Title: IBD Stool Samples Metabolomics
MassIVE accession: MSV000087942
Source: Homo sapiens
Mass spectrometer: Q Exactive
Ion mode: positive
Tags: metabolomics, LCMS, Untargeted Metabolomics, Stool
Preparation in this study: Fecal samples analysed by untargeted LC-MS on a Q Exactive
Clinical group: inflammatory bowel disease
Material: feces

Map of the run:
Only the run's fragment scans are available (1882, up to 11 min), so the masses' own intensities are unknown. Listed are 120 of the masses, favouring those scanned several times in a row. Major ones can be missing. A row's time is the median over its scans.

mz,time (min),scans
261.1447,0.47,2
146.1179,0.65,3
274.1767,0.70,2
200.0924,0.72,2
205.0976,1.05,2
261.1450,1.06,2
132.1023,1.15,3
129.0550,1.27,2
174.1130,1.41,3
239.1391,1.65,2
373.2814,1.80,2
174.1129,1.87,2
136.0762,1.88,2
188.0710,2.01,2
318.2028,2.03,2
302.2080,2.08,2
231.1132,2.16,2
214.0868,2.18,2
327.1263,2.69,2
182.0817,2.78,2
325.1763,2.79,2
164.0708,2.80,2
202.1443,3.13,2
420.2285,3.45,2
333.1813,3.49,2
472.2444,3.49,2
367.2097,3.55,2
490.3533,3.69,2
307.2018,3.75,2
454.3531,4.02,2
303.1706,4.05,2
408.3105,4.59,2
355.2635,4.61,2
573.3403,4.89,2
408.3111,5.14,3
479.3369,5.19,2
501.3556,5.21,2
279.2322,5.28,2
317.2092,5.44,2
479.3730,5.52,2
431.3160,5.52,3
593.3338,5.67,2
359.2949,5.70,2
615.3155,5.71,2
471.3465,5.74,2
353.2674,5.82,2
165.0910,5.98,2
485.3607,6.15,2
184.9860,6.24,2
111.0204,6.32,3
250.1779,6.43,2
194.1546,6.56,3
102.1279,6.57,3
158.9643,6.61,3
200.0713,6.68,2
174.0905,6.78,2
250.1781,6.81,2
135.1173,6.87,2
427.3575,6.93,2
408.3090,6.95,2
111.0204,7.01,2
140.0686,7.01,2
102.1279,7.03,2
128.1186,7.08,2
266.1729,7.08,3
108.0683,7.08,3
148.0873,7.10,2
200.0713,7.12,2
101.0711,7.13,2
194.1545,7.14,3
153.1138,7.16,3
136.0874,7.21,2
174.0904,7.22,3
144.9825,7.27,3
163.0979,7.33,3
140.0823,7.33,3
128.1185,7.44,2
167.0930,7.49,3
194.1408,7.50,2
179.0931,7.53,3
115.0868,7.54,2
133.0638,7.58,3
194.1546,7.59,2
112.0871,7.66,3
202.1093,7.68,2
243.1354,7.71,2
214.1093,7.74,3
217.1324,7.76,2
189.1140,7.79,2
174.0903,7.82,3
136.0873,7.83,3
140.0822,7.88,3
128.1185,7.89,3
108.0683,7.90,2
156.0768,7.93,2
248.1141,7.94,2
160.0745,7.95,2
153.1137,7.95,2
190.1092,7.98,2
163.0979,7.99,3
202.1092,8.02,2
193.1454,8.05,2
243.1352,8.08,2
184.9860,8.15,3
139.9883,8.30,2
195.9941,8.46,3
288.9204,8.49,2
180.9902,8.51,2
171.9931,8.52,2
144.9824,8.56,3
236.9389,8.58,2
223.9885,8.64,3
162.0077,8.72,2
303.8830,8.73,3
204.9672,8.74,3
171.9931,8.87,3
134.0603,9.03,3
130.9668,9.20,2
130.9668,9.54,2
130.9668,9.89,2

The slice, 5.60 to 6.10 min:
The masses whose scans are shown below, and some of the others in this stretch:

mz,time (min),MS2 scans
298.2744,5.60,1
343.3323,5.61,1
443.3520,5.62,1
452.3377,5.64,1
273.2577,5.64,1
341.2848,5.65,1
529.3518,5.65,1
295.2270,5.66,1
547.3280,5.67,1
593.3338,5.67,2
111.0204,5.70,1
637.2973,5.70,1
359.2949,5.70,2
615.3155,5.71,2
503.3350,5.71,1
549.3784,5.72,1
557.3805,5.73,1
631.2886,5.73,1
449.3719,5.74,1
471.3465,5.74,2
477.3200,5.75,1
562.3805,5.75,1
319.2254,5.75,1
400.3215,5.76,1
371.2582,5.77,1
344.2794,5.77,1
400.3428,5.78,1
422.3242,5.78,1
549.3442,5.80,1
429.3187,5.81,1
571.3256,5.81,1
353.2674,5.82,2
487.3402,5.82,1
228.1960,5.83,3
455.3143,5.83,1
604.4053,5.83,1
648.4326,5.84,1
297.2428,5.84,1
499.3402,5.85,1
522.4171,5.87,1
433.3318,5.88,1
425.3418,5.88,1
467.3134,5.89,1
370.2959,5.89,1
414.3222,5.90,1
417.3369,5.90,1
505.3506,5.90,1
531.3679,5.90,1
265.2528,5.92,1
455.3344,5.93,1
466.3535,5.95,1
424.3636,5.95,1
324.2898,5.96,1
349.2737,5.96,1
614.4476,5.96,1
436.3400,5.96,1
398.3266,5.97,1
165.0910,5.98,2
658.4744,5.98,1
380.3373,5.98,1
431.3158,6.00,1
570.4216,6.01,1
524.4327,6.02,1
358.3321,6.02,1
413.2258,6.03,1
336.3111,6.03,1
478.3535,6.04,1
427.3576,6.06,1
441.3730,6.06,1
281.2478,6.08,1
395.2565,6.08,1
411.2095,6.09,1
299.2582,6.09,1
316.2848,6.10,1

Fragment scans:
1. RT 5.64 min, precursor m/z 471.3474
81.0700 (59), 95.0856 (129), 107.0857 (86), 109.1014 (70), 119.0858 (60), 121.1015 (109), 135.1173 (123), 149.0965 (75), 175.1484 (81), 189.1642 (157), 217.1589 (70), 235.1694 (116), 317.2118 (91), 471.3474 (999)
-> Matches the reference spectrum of enoxolone. Formula C30H46O4, ion [M+H]+, structure CC1(C(=O)O)CCC2(C)CCC3(C)C(=CC(=O)C4C5(C)CCC(O)C(C)(C)C5CCC43C)C2C1. Alternative with the same formula: CC1(C(=O)O)CCC2(C)CCC3(C)C(=C2C1)CC(=O)C1C2(C)CCC(O)C(C)(C)C2CCC13C. Belongs to Lipids and lipid-like molecules > Prenol lipids.
Peak formulas, by exact mass:
- 81.0700: C6H9+
- 95.0856: C7H11+
- 107.0857: C8H11+
- 109.1014: C8H13+
- 119.0858: C9H11+
- 121.1015: C9H13+
- 135.1173: C10H15+
- 149.0965: C10H13O+
- 175.1484: C13H19+
- 189.1642: C14H21+
- 217.1589: C15H21O+
- 235.1694: C15H23O2+
- 317.2118: C20H29O3+
- 471.3474: C30H47O4+ (precursor)

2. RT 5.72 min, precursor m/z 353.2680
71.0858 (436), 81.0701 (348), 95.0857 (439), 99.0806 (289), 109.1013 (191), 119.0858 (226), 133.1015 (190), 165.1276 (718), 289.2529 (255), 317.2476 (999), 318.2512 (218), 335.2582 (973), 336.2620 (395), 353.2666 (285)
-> Likely formula C21H36O4 ([M+H]+, ion C21H37O4+).
Peak formulas, by exact mass:
- 71.0858: C5H11+
- 81.0701: C6H9+
- 95.0857: C7H11+
- 99.0806: C6H11O+
- 109.1013: C8H13+
- 119.0858: C9H11+
- 133.1015: C10H13+
- 165.1276: C11H17O+
- 289.2529: C20H33O+ (CH2O2 + H2O lost)
- 317.2476: C21H33O2+ (2 H2O lost)
- 335.2582: C21H35O3+ (H2O lost)
- 353.2666: C21H37O4+ (precursor)

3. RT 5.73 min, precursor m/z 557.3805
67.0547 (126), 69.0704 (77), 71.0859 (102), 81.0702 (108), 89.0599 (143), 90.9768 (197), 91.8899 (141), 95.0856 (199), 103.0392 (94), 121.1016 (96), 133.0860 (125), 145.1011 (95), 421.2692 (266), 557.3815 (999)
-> Small ions: 145.1011 C11H13+, 133.0860 C6H13O3+, 121.1016 C9H13+, 103.0392 C4H7O3+, 95.0856 C7H11+, 89.0599 C4H9O2+, 81.0702 C6H9+, 71.0859 C5H11+, 69.0704 C5H9+, 67.0547 C5H7+.

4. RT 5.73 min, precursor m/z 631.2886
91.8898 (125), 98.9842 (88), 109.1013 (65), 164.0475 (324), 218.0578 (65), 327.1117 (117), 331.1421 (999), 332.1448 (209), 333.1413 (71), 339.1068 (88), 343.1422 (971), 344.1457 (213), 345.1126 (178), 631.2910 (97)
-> Small ions: 109.1013 C8H13+.

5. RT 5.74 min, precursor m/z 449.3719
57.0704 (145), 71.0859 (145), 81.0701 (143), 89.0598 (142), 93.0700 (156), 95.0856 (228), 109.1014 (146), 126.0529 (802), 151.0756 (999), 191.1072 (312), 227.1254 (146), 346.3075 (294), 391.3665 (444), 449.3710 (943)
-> Small ions: 109.1014 C8H13+, 95.0856 C7H11+, 93.0700 C7H9+, 89.0598 C4H9O2+, 81.0701 C6H9+, 71.0859 C5H11+, 57.0704 C4H9+.

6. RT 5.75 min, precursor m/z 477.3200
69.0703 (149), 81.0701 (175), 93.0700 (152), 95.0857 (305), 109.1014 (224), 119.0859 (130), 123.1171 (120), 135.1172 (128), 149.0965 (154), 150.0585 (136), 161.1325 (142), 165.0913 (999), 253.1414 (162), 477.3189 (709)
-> Small ions: 161.1325 C12H17+, 149.0965 C10H13O+, 135.1172 C10H15+, 123.1171 C9H15+, 119.0859 C9H11+, 109.1014 C8H13+, 95.0857 C7H11+, 93.0700 C7H9+, 81.0701 C6H9+, 69.0703 C5H9+. Tentative formulas, best first: C28H45O6+, score 0.13.

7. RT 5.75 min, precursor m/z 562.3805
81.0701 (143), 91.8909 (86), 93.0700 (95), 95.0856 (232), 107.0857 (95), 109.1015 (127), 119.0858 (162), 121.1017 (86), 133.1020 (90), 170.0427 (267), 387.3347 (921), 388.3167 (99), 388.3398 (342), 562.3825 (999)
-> Small ions: 133.1020 C10H13+, 121.1017 C9H13+, 119.0858 C9H11+, 109.1015 C8H13+, 107.0857 C8H11+, 95.0856 C7H11+, 93.0700 C7H9+, 81.0701 C6H9+.

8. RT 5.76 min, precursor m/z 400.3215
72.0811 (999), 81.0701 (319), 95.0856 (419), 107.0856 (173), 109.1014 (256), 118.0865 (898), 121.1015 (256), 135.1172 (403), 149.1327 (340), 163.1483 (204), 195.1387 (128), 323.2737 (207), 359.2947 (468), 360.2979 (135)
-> Tentative composition C26H42NO2+.
Peak formulas, by exact mass:
- 72.0811: C4H10N+
- 81.0701: C6H9+
- 95.0856: C7H11+
- 107.0856: C8H11+
- 109.1014: C8H13+
- 118.0865: C5H12NO2+
- 121.1015: C9H13+
- 135.1172: C10H15+
- 149.1327: C11H17+
- 163.1483: C12H19+
- 195.1387: C12H19O2+
- 323.2737: C24H35+ (C2H7NO2 lost)
- 359.2947: C24H39O2+ (C2H3N lost)

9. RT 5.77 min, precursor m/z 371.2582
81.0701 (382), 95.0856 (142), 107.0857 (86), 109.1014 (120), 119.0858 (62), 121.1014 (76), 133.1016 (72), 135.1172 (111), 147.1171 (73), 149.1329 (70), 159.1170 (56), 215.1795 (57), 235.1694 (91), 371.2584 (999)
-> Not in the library, but it fragments like a known compound (CC(=CCCC(C)C1CCC2(C)C3=CCC4C(C)(C)C(=O)CCC4(C)C3CCC12C)C(=O)O) offset by -84.0939 = -C6H12. Likely C24H34O3, observed as [M+H]+. The link is tentative.
Peak formulas, by exact mass:
- 81.0701: C6H9+
- 95.0856: C7H11+
- 107.0857: C8H11+
- 109.1014: C8H13+
- 119.0858: C9H11+
- 121.1014: C9H13+
- 133.1016: C10H13+
- 135.1172: C10H15+
- 147.1171: C11H15+
- 149.1329: C11H17+
- 159.1170: C12H15+
- 215.1795: C16H23+
- 235.1694: C15H23O2+
- 371.2584: C24H35O3+ (precursor)

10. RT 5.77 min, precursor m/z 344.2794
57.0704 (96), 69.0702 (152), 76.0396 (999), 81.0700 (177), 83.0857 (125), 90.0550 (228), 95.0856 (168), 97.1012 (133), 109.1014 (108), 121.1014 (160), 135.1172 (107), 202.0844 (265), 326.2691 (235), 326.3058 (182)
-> Ion formula C19H38NO4+; adduct and structure open. Likely class: Carboxylic acids and derivatives.
Peak formulas, by exact mass:
- 57.0704: C4H9+
- 69.0702: C5H9+
- 76.0396: C2H6NO2+
- 81.0700: C6H9+
- 83.0857: C6H11+
- 90.0550: C3H8NO2+
- 95.0856: C7H11+
- 97.1012: C7H13+
- 109.1014: C8H13+
- 121.1014: C9H13+
- 135.1172: C10H15+
- 326.2691: C19H36NO3+ (H2O lost)

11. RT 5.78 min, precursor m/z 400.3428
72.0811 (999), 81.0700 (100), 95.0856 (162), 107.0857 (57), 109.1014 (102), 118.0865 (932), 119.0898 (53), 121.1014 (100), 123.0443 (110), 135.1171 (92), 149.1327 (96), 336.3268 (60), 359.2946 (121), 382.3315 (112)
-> Ion formula C23H46NO4+; adduct and structure open. Likely class: Carboxylic acids and derivatives.
Peak formulas, by exact mass:
- 72.0811: C4H10N+
- 81.0700: C6H9+
- 95.0856: C7H11+
- 107.0857: C8H11+
- 109.1014: C8H13+
- 118.0865: C5H12NO2+
- 121.1014: C9H13+
- 123.0443: C7H7O2+
- 135.1171: C10H15+
- 149.1327: C11H17+
- 336.3268: C22H42NO+ (CH2O2 + H2O lost)
- 382.3315: C23H44NO3+ (H2O lost)

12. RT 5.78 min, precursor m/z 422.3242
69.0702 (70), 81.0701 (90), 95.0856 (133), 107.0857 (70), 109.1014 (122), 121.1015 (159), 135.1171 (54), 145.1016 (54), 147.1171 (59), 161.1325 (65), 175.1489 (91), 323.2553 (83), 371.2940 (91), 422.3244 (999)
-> Likely formula C23H45NO4 ([M+Na]+, ion C23H45NNaO4+). Likely class: Carboxylic acids and derivatives. Another ion of the same compound would help confirm this.
Peak formulas, by exact mass:
- 69.0702: C5H9+
- 81.0701: C6H9+
- 95.0856: C7H11+
- 107.0857: C8H11+
- 109.1014: C8H13+
- 121.1015: C9H13+
- 135.1171: C10H15+
- 145.1016: C11H13+
- 147.1171: C11H15+
- 161.1325: C12H17+
- 175.1489: C13H19+
- 323.2553: C18H36NaO3+ (C5H9NO lost)
- 422.3244: C23H45NNaO4+ (precursor)

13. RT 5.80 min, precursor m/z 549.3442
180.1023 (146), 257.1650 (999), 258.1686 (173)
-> Tentative formulas, best first: C32H45N4O4+, score 0.21.

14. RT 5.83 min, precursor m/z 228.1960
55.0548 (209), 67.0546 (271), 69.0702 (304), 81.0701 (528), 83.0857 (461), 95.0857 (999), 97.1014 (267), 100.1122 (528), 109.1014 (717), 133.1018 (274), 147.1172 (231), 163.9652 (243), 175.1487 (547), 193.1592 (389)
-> Ion formula C13H26NO2+; adduct and structure open.
Peak formulas, by exact mass:
- 55.0548: C4H7+
- 67.0546: C5H7+
- 69.0702: C5H9+
- 81.0701: C6H9+
- 83.0857: C6H11+
- 95.0857: C7H11+
- 97.1014: C7H13+
- 100.1122: C6H14N+
- 109.1014: C8H13+
- 133.1018: C10H13+
- 147.1172: C11H15+
- 175.1487: C13H19+ (2 H2O + NH3 lost)
- 193.1592: C13H21O+ (H2O + NH3 lost)

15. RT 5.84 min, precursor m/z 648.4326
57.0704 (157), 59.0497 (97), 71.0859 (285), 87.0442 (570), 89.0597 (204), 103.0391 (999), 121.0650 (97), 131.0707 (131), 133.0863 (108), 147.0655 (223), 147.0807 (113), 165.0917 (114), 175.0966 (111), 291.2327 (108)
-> Likely formula C33H58O11 ([M+NH4]+, ion C33H62NO11+).
Peak formulas, by exact mass:
- 57.0704: C4H9+
- 59.0497: C3H7O+
- 71.0859: C5H11+
- 87.0442: C4H7O2+
- 89.0597: C4H9O2+
- 103.0391: C4H7O3+
- 121.0650: C8H9O+
- 131.0707: C6H11O3+
- 133.0863: C6H13O3+
- 147.0655: C6H11O4+
- 147.0807: C10H11O+
- 165.0917: C10H13O2+
- 175.0966: C8H15O4+
- 291.2327: C19H31O2+
Candidates for C33H58O11 [M+NH4]+, with the chance of each:
- CCCCCCCCCc1ccc(OCCOCCOCCOCCOCCOCCOCCOCCOCC(=O)O)cc1 (in silico) 11%
- CCC(C)CCC(CC)c1ccc(OCCOCCOCCOCCOCCOCCOCCOCCOCC(=O)O)cc1 5%
- other 84%

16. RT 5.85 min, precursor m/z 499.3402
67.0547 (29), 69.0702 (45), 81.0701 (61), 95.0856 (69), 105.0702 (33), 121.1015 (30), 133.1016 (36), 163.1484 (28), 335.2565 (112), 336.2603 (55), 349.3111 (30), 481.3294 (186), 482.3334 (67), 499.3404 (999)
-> Likely formula C29H48O5 ([M+Na]+, ion C29H48NaO5+).
Peak formulas, by exact mass:
- 67.0547: C5H7+
- 69.0702: C5H9+
- 81.0701: C6H9+
- 95.0856: C7H11+
- 105.0702: C8H9+
- 121.1015: C9H13+
- 133.1016: C10H13+
- 163.1484: C12H19+
- 335.2565: C19H36NaO3+
- 349.3111: C23H41O2+
- 481.3294: C29H46NaO4+ (H2O lost)
- 499.3404: C29H48NaO5+ (precursor)
Candidates for C29H48O5 [M+Na]+, with the chance of each:
- CC1=C(C)C(=O)C(CCC(C)(O)CCCC(C)CCCC(C)CCCC(C)C(=O)O)=C(C)C1=O 18%
- Cc1c(C)c2c(c(C)c1O)CCC(C)(CCCC(C)CCCC(C)(O)CCCC(C)C(=O)O)O2 (in silico) 5%
- other 77%

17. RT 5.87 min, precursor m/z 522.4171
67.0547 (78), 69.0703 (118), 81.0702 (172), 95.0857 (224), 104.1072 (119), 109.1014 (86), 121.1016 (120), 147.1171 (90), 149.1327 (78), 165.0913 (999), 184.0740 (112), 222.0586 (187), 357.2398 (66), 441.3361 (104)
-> Tentative formulas, best first: C31H56NO5+, score 0.50. If C31H56NO5+: assigned ions: 441.3361 C29H45O3+, 165.0913 C10H13O2+, 149.1327 C11H17+, 147.1171 C11H15+, 121.1016 C9H13+, 109.1014 C8H13+, 95.0857 C7H11+, 81.0702 C6H9+, 69.0703 C5H9+, 67.0547 C5H7+.

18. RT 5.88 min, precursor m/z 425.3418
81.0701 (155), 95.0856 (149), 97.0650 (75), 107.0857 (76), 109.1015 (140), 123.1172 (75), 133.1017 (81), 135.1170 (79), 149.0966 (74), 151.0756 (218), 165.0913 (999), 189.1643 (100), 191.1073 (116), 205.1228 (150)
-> Likely formula C29H44O2 ([M+H]+, ion C29H45O2+). Likely class: Prenol lipids.
Peak formulas, by exact mass:
- 81.0701: C6H9+
- 95.0856: C7H11+
- 97.0650: C6H9O+
- 107.0857: C8H11+
- 109.1015: C8H13+
- 123.1172: C9H15+
- 133.1017: C10H13+
- 135.1170: C10H15+
- 149.0966: C10H13O+
- 151.0756: C9H11O2+
- 165.0913: C10H13O2+
- 189.1643: C14H21+
- 191.1073: C12H15O2+
- 205.1228: C13H17O2+
Candidates, with the chance of each:
- alpha-Tocotrienol, CC(C)=CCCC(C)=CCCC(C)=CCCC1(C)CCc2c(C)c(O)c(C)c(C)c2O1 as [M+H]+ 50%
- C=C(CCC=C(C)CCC=C(C)CCC=C(C)C)CCc1c(C)c(O)c(C)c(C)c1O as [M+H]+ 7%
- CC(C)=CCCC(C)=CCCC(C)=CCCC(C)(O)CCc1c(C)c(O)c(C)c(C)c1O as [M+H-H2O]+ 5%
- C=CC(=C(C)CCC=C(C)CCCC(C)C)C1(C)CCc2c(C)c(O)c(C)c(C)c2O1 as [M+H]+ 4%
- CC(C)=CCCC(C)=CCCC(C)=CCCC(C)(O)CCc1c(C)c(C)c(O)c(O)c1C as [M+H-H2O]+ 4%
- other 30%

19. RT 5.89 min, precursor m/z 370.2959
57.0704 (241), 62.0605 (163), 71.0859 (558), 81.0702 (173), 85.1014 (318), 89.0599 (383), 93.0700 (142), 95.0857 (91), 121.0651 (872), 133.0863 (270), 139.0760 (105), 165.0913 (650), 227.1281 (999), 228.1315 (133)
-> Ion formula C21H40NO4+; adduct and structure open. Likely class: Phenol ethers.
Peak formulas, by exact mass:
- 57.0704: C4H9+
- 71.0859: C5H11+
- 81.0702: C6H9+
- 85.1014: C6H13+
- 93.0700: C7H9+
- 95.0857: C7H11+
- 121.0651: C8H9O+
- 139.0760: C8H11O2+
- 165.0913: C10H13O2+
- 227.1281: C12H19O4+

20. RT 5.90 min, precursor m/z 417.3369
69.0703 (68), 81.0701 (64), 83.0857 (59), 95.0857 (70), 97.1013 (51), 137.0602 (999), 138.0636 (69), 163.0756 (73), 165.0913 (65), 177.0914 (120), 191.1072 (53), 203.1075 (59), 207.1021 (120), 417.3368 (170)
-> Ion formula C27H45O3+; adduct and structure open.
Peak formulas, by exact mass:
- 69.0703: C5H9+
- 81.0701: C6H9+
- 83.0857: C6H11+
- 95.0857: C7H11+
- 97.1013: C7H13+
- 137.0602: C8H9O2+
- 163.0756: C10H11O2+
- 165.0913: C10H13O2+
- 177.0914: C11H13O2+
- 191.1072: C12H15O2+
- 203.1075: C13H15O2+
- 207.1021: C12H15O3+
- 417.3368: C27H45O3+ (precursor)

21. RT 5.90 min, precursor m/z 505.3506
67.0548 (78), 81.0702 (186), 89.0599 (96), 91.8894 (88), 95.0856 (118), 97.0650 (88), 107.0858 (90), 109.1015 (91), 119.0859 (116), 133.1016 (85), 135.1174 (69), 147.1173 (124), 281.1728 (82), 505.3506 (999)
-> Small ions: 147.1173 C11H15+, 135.1174 C10H15+, 133.1016 C10H13+, 119.0859 C9H11+, 109.1015 C8H13+, 107.0858 C8H11+, 97.0650 C6H9O+, 95.0856 C7H11+, 89.0599 C4H9O2+, 81.0702 C6H9+, 67.0548 C5H7+. Tentative formulas, best first: C28H50NaO6+, score 0.18. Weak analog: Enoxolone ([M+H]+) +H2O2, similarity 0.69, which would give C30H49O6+.

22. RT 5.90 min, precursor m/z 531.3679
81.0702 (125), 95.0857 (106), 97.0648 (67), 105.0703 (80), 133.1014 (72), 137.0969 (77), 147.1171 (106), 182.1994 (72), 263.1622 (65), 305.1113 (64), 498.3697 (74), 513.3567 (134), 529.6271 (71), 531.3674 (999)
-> Tentative composition C32H51O6+.
Peak formulas, by exact mass:
- 81.0702: C6H9+
- 95.0857: C7H11+
- 97.0648: C6H9O+
- 105.0703: C8H9+
- 133.1014: C10H13+
- 137.0969: C9H13O+
- 147.1171: C11H15+
- 513.3567: C32H49O5+ (H2O lost)
- 531.3674: C32H51O6+ (precursor)

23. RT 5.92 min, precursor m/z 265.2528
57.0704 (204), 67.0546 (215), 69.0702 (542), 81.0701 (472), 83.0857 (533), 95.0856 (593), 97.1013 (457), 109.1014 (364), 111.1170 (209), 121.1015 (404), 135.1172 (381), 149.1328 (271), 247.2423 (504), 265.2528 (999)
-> Ion formula C18H33O+; adduct and structure open. Likely class: Fatty Acyls.
Peak formulas, by exact mass:
- 57.0704: C4H9+
- 67.0546: C5H7+
- 69.0702: C5H9+
- 81.0701: C6H9+
- 83.0857: C6H11+
- 95.0856: C7H11+
- 97.1013: C7H13+
- 109.1014: C8H13+
- 111.1170: C8H15+
- 121.1015: C9H13+
- 135.1172: C10H15+
- 149.1328: C11H17+
- 247.2423: C18H31+ (H2O lost)
- 265.2528: C18H33O+ (precursor)

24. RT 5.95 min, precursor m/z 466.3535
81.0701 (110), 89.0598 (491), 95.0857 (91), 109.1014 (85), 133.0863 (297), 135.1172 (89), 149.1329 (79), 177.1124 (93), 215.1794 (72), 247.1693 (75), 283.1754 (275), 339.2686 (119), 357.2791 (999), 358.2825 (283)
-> Likely formula C27H44O5 ([M+NH4]+, ion C27H48NO5+). Likely class: Steroids and steroid derivatives.
Peak formulas, by exact mass:
- 81.0701: C6H9+
- 95.0857: C7H11+
- 109.1014: C8H13+
- 135.1172: C10H15+
- 149.1329: C11H17+
- 215.1794: C16H23+
- 247.1693: C16H23O2+
- 339.2686: C24H35O+
- 357.2791: C24H37O2+

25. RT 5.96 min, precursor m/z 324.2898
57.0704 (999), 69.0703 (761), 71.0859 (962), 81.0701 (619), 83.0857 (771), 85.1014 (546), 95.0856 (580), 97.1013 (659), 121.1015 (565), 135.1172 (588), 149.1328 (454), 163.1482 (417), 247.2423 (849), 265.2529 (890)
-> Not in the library, but it fragments like FA 18:1 amide offset by +42.0106 = +C2H2O. Likely C20H37NO2, observed as [M+H]+. The scaffold is a hypothesis.
Peak formulas, by exact mass:
- 57.0704: C4H9+
- 69.0703: C5H9+
- 71.0859: C5H11+
- 81.0701: C6H9+
- 83.0857: C6H11+
- 85.1014: C6H13+
- 95.0856: C7H11+
- 97.1013: C7H13+
- 121.1015: C9H13+
- 135.1172: C10H15+
- 149.1328: C11H17+
- 163.1482: C12H19+
- 247.2423: C18H31+ (C2H7NO2 lost)
- 265.2529: C18H33O+ (C2H5NO lost)

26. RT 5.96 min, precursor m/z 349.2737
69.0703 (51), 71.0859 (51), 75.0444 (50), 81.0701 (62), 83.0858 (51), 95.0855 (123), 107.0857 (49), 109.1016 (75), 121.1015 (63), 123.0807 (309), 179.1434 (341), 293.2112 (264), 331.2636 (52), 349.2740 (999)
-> Ion formula C22H37O3+; adduct and structure open.
Peak formulas, by exact mass:
- 69.0703: C5H9+
- 71.0859: C5H11+
- 75.0444: C3H7O2+
- 81.0701: C6H9+
- 83.0858: C6H11+
- 95.0855: C7H11+
- 107.0857: C8H11+
- 109.1016: C8H13+
- 121.1015: C9H13+
- 123.0807: C8H11O+
- 179.1434: C12H19O+
- 293.2112: C18H29O3+ (C4H8 lost)
- 331.2636: C22H35O2+ (H2O lost)
- 349.2740: C22H37O3+ (precursor)

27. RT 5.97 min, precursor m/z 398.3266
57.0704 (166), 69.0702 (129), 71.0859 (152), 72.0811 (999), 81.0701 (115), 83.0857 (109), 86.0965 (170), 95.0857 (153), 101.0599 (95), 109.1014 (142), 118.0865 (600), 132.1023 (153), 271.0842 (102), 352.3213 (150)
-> Ion formula C23H44NO4+; adduct and structure open. Likely class: Carboxylic acids and derivatives.
Peak formulas, by exact mass:
- 57.0704: C4H9+
- 69.0702: C5H9+
- 71.0859: C5H11+
- 72.0811: C4H10N+
- 81.0701: C6H9+
- 83.0857: C6H11+
- 86.0965: C5H12N+
- 95.0857: C7H11+
- 101.0599: C5H9O2+
- 109.1014: C8H13+
- 118.0865: C5H12NO2+
- 132.1023: C6H14NO2+
- 352.3213: C22H42NO2+ (CH2O2 lost)

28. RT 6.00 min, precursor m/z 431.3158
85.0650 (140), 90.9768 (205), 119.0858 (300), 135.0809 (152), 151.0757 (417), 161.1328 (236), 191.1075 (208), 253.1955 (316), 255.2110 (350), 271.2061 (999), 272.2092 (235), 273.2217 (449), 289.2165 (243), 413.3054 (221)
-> Ion formula C27H43O4+; adduct and structure open. Likely class: Steroids and steroid derivatives.
Peak formulas, by exact mass:
- 85.0650: C5H9O+
- 119.0858: C9H11+
- 135.0809: C9H11O+
- 151.0757: C9H11O2+
- 161.1328: C12H17+
- 191.1075: C12H15O2+
- 253.1955: C19H25+
- 255.2110: C19H27+
- 271.2061: C19H27O+
- 273.2217: C19H29O+
- 289.2165: C19H29O2+
- 413.3054: C27H41O3+ (H2O lost)

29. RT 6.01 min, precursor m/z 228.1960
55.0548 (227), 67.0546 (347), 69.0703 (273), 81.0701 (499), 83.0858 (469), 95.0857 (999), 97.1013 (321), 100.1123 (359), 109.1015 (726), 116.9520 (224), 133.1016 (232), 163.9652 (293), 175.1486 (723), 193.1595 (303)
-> Ion formula C13H26NO2+; adduct and structure open. Likely class: Fatty Acyls.
Peak formulas, by exact mass:
- 55.0548: C4H7+
- 67.0546: C5H7+
- 69.0703: C5H9+
- 81.0701: C6H9+
- 83.0858: C6H11+
- 95.0857: C7H11+
- 97.1013: C7H13+
- 100.1123: C6H14N+
- 109.1015: C8H13+
- 133.1016: C10H13+
- 175.1486: C13H19+ (2 H2O + NH3 lost)
- 193.1595: C13H21O+ (H2O + NH3 lost)

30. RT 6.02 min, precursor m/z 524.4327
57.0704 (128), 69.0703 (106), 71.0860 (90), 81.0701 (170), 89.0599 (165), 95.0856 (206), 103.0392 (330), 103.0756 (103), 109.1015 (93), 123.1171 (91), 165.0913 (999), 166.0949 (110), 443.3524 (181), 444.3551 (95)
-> Likely formula C31H54O5 ([M+NH4]+, ion C31H58NO5+).
Peak formulas, by exact mass:
- 57.0704: C4H9+
- 69.0703: C5H9+
- 71.0860: C5H11+
- 81.0701: C6H9+
- 95.0856: C7H11+
- 103.0392: C4H7O3+
- 103.0756: C5H11O2+
- 109.1015: C8H13+
- 123.1171: C9H15+
- 165.0913: C10H13O2+
- 443.3524: C29H47O3+

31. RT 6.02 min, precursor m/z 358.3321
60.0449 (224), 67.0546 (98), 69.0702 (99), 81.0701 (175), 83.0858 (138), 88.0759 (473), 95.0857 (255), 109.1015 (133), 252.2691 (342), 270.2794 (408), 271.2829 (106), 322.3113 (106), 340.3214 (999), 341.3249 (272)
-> Likely formula C21H43NO3 ([M+H]+, ion C21H44NO3+). Likely class: Sphingolipids.
Peak formulas, by exact mass:
- 60.0449: C2H6NO+
- 67.0546: C5H7+
- 69.0702: C5H9+
- 81.0701: C6H9+
- 83.0858: C6H11+
- 88.0759: C4H10NO+
- 95.0857: C7H11+
- 109.1015: C8H13+
- 252.2691: C17H34N+
- 270.2794: C17H36NO+ (C4H8O2 lost)
- 322.3113: C21H40NO+ (2 H2O lost)
- 340.3214: C21H42NO2+ (H2O lost)

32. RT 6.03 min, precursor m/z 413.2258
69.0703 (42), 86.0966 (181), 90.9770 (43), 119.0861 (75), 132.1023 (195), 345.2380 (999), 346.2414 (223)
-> Small ions: 132.1023 C6H14NO2+, 119.0861 C9H11+, 86.0966 C5H12N+.

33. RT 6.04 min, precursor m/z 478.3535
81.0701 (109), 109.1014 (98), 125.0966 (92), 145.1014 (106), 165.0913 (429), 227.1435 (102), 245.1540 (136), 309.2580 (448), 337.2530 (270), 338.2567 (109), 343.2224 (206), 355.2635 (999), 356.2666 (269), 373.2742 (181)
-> Ion formula C28H48NO5+; adduct and structure open. Much of the strong signal is not assigned to this ion.

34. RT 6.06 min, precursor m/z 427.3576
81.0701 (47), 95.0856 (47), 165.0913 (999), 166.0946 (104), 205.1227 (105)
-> Ion formula C29H47O2+; adduct and structure open. Likely class: Prenol lipids.
Peak formulas, by exact mass:
- 81.0701: C6H9+
- 95.0856: C7H11+
- 165.0913: C10H13O2+
- 205.1227: C13H17O2+

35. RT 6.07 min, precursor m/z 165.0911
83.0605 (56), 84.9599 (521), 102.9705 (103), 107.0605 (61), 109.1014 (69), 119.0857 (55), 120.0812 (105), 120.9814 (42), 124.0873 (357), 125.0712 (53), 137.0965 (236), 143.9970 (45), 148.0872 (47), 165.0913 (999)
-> Neutral losses: CO to 137.0965, CH2O2 to 119.0857. Small ions: 148.0872 C8H10N3+, 137.0965 C9H13O+, 125.0712 C6H9N2O+, 124.0873 C6H10N3+, 120.0812 C8H10N+, 119.0857 C9H11+, 109.1014 C8H13+, 107.0605 C6H7N2+.

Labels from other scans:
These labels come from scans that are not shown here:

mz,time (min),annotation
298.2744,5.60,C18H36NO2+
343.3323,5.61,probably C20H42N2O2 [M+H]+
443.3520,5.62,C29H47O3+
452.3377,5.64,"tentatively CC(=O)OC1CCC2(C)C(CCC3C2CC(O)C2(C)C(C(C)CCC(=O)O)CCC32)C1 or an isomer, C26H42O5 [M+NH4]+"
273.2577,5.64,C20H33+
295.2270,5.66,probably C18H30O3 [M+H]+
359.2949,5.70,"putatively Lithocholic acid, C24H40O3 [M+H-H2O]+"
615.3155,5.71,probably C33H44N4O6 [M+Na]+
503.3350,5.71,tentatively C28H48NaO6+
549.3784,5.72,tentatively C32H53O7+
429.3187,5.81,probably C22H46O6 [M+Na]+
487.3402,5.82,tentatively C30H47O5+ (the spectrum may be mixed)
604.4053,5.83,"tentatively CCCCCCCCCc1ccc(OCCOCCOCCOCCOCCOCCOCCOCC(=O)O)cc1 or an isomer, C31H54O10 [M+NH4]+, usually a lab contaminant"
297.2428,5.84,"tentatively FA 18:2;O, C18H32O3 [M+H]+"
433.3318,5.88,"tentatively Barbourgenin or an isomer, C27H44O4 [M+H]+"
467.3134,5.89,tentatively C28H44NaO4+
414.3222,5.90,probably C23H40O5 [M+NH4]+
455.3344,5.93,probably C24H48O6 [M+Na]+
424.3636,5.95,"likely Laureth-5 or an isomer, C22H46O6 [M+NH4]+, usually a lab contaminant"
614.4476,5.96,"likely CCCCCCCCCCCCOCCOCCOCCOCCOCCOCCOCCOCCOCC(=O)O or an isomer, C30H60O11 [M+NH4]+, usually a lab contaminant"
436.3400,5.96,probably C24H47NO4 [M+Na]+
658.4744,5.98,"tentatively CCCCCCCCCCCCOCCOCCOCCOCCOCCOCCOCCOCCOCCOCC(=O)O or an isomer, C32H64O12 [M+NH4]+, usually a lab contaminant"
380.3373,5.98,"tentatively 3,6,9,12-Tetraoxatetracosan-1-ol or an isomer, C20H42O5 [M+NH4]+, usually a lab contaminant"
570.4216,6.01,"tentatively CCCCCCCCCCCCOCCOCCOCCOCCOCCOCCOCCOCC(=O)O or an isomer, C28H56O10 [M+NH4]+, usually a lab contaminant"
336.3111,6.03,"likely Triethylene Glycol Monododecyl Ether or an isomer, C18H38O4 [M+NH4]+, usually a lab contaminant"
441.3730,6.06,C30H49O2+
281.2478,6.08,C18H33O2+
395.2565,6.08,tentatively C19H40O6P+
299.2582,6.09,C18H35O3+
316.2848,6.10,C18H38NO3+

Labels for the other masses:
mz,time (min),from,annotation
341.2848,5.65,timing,probably [M+H-2H2O]+ of the molecule that gives 359.2949 (putatively Lithocholic acid)
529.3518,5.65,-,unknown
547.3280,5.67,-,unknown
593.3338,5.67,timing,probably [M+H]+ of the molecule that gives 615.3155 (C33H44N4O6)
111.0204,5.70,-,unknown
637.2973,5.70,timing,probably [M+2Na-H]+ of the molecule that gives 615.3155 (C33H44N4O6)
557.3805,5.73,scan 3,unknown
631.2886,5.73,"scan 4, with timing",probably [M+K]+ of the molecule that gives 615.3155 (C33H44N4O6)
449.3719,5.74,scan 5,unknown
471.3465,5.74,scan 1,"putatively enoxolone or an isomer, C30H46O4 [M+H]+"
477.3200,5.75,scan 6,unknown
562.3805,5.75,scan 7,unknown
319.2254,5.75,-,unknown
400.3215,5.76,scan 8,tentatively C26H42NO2+
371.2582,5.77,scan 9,probably C24H34O3 [M+H]+
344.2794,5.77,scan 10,C19H38NO4+
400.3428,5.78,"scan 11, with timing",probably [M+H]+ of the molecule that gives 422.3242 (C23H45NO4)
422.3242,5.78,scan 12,probably C23H45NO4 [M+Na]+
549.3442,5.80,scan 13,unknown
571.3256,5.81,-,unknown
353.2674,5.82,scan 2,probably C21H36O4 [M+H]+
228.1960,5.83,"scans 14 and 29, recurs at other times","C13H26NO2+ (perhaps background, or a peak's tail)"
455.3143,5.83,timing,probably [M+Na]+ of the molecule that gives 433.3318 (tentatively Barbourgenin or an isomer)
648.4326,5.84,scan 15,probably C33H58O11 [M+NH4]+
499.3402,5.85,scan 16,probably C29H48O5 [M+Na]+
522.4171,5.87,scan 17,unknown
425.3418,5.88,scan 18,probably C29H44O2 [M+H]+
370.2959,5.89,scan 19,C21H40NO4+
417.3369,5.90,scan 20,C27H45O3+
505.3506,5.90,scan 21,unknown
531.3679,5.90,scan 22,tentatively C32H51O6+
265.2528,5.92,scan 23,C18H33O+
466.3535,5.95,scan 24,probably C27H44O5 [M+NH4]+
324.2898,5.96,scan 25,probably C20H37NO2 [M+H]+
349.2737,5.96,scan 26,C22H37O3+
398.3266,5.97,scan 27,C23H44NO4+
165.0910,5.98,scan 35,unknown
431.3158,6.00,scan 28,C27H43O4+
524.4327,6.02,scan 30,probably C31H54O5 [M+NH4]+
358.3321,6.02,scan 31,probably C21H43NO3 [M+H]+
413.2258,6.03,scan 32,unknown
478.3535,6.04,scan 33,probably C28H48NO5+ (the spectrum may be mixed)
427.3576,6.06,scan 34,C29H47O2+
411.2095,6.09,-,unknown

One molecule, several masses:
- At 5.70 min, 2 masses probably come from one molecule, putatively Lithocholic acid (C24H40O3): 359.2949 [M+H-H2O]+ and 341.2848 [M+H-2H2O]+.
- At 5.71 min, 4 masses probably come from one molecule, C33H44N4O6: 615.3155 [M+Na]+, 593.3338 [M+H]+, 631.2886 [M+K]+ and 637.2973 [M+2Na-H]+.
- At 5.78 min, 2 masses probably come from one molecule, C23H45NO4: 422.3242 [M+Na]+ and 400.3428 [M+H]+.
- At 5.88 min, 2 masses probably come from one molecule, tentatively Barbourgenin or an isomer (C27H44O4): 433.3318 [M+H]+ and 455.3143 [M+Na]+.